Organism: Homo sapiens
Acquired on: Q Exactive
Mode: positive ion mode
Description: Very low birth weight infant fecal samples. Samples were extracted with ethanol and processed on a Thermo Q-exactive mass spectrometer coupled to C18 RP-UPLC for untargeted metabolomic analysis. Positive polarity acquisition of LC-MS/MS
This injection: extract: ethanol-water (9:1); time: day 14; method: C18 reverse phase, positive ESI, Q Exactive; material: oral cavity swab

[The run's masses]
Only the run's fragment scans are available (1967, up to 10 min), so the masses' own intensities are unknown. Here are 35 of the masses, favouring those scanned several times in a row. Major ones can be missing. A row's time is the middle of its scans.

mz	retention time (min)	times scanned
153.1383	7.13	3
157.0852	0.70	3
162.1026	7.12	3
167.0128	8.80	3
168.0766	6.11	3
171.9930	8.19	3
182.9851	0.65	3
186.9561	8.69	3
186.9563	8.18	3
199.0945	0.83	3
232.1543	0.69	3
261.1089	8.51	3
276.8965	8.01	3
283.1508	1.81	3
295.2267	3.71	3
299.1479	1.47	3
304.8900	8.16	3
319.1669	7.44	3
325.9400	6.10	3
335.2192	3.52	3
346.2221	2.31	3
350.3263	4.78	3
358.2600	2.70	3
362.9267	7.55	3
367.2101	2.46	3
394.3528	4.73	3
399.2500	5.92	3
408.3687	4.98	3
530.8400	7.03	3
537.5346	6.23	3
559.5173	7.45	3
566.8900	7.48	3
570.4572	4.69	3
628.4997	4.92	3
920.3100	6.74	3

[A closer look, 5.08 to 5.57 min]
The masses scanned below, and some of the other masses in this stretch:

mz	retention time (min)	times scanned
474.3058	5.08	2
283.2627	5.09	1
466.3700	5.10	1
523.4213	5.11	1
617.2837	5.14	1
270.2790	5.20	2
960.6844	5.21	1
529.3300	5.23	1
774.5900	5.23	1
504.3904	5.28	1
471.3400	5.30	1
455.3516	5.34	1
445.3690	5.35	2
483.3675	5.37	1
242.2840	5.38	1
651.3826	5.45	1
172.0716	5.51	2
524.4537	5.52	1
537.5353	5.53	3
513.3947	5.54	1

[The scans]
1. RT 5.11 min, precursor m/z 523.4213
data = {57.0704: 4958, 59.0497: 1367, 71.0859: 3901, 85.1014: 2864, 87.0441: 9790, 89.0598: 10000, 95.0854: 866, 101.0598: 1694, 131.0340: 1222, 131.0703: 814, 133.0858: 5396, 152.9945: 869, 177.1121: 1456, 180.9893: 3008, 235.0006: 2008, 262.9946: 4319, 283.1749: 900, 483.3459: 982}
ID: Ion formula probably C28H59O8+.
Peak formulas, by exact mass: 57.0704 C4H9+ | 59.0497 C3H7O+ | 71.0859 C5H11+ | 85.1014 C6H13+ | 87.0441 C4H7O2+ | 95.0854 C7H11+ | 101.0598 C5H9O2+ | 131.0340 C5H7O4+ | 131.0703 C6H11O3+ | 283.1749 C12H27O7+
Chance of each structure for C28H58O8 [M+H]+: CCCCCCCCCCCCCCOCCOCCOCCOCCOCCOCCOCCO: 46% | none of these: 54%

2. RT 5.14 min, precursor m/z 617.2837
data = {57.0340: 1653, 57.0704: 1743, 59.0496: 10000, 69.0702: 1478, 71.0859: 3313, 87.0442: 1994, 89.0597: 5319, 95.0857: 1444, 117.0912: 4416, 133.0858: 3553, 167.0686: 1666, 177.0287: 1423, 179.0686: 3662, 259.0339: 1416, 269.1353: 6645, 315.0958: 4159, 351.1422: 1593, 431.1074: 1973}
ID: Ion formula probably C28H51KO10P+. Another ion of the same compound would help confirm this.
Peak formulas, by exact mass: 57.0340 C3H5O+ | 57.0704 C4H9+ | 59.0496 C3H7O+ | 69.0702 C5H9+ | 71.0859 C5H11+ | 87.0442 C4H7O2+ | 89.0597 C4H9O2+ | 95.0857 C7H11+ | 117.0912 C6H13O2+ | 133.0858 C6H13O3+

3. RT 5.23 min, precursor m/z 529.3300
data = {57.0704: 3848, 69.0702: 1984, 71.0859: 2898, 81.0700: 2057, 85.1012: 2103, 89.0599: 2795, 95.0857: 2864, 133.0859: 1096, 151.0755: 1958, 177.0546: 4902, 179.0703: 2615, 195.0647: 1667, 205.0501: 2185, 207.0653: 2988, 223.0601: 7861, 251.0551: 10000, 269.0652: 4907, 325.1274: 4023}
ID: Fragments with one fitting formula: 95.0857 C7H11+, 89.0599 C4H9O2+, 85.1012 C6H13+, 81.0700 C6H9+, 71.0859 C5H11+, 69.0702 C5H9+, 57.0704 C4H9+. Candidate ion formulas, none certain: C28H50O7P+, score 0.23. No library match.

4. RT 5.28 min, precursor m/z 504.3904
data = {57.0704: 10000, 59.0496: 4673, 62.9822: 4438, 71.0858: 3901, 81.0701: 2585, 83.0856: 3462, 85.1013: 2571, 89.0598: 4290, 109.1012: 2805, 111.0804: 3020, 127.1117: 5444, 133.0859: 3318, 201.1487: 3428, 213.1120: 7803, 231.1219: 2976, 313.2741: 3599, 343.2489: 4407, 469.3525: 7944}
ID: Ion formula probably C27H54NO7+.
Peak formulas, by exact mass: 57.0704 C4H9+ | 59.0496 C3H7O+ | 71.0858 C5H11+ | 81.0701 C6H9+ | 83.0856 C6H11+ | 85.1013 C6H13+ | 109.1012 C8H13+ | 111.0804 C7H11O+ | 127.1117 C8H15O+ | 201.1487 C11H21O3+ | 213.1120 C11H17O4+ | 231.1219 C11H19O5+ | 313.2741 C19H37O3+ | 343.2489 C19H35O5+ | 469.3525 C27H49O6+

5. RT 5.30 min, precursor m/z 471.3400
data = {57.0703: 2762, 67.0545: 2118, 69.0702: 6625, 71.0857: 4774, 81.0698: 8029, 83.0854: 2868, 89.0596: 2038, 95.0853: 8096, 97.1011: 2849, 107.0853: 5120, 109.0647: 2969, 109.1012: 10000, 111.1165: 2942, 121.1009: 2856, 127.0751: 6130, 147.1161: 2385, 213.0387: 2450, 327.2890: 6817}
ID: Fragments with one fitting formula: 121.1009 C9H13+, 111.1165 C8H15+, 109.1012 C8H13+, 107.0853 C8H11+, 97.1011 C7H13+, 95.0853 C7H11+, 89.0596 C4H9O2+, 83.0854 C6H11+, 81.0698 C6H9+, 71.0857 C5H11+, 69.0702 C5H9+, 67.0545 C5H7+, 57.0703 C4H9+. Formula: undetermined. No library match.

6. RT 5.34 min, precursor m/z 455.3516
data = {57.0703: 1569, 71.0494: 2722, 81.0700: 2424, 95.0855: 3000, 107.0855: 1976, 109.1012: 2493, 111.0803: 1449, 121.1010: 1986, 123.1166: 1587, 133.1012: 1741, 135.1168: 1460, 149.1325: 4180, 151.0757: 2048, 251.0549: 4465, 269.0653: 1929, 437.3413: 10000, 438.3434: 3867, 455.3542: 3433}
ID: Likely formula C30H46O3 ([M+H]+, ion C30H47O3+).
Peak formulas, by exact mass: 57.0703 C4H9+ | 71.0494 C4H7O+ | 81.0700 C6H9+ | 95.0855 C7H11+ | 107.0855 C8H11+ | 109.1012 C8H13+ | 111.0803 C7H11O+ | 121.1010 C9H13+ | 123.1166 C9H15+ | 133.1012 C10H13+ | 135.1168 C10H15+ | 149.1325 C11H17+ | 151.0757 C9H11O2+ | 437.3413 C30H45O2+ | 455.3542 precursor

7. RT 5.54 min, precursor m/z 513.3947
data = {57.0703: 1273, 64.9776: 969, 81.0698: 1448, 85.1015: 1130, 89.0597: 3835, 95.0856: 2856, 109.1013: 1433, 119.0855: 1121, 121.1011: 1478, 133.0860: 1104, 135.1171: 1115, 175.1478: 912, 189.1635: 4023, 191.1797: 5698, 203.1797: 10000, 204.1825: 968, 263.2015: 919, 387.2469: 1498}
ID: Ion formula probably C33H53O4+.
Peak formulas, by exact mass: 57.0703 C4H9+ | 81.0698 C6H9+ | 85.1015 C6H13+ | 95.0856 C7H11+ | 109.1013 C8H13+ | 119.0855 C9H11+ | 121.1011 C9H13+ | 135.1171 C10H15+ | 175.1478 C13H19+ | 189.1635 C14H21+ | 191.1797 C14H23+ | 203.1797 C15H23+ | 263.2015 C17H27O2+

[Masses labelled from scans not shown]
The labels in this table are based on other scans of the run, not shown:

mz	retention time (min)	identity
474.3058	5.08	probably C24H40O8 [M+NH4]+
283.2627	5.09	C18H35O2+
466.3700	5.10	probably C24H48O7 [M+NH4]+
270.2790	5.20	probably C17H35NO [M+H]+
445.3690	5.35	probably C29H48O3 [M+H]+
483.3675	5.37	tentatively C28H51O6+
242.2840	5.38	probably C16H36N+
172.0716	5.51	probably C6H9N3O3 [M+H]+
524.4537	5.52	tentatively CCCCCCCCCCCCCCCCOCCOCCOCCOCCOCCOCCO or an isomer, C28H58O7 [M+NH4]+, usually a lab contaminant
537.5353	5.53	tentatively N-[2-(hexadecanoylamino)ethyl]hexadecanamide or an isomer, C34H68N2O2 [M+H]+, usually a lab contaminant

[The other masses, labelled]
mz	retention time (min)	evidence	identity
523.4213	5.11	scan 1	tentatively C28H59O8+
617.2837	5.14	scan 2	tentatively C28H51KO10P+
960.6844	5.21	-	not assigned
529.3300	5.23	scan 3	not assigned
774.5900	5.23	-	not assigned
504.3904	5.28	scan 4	tentatively C27H54NO7+
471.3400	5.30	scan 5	not assigned
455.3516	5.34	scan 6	probably C30H46O3 [M+H]+
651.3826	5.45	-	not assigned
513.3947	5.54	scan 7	tentatively C33H53O4+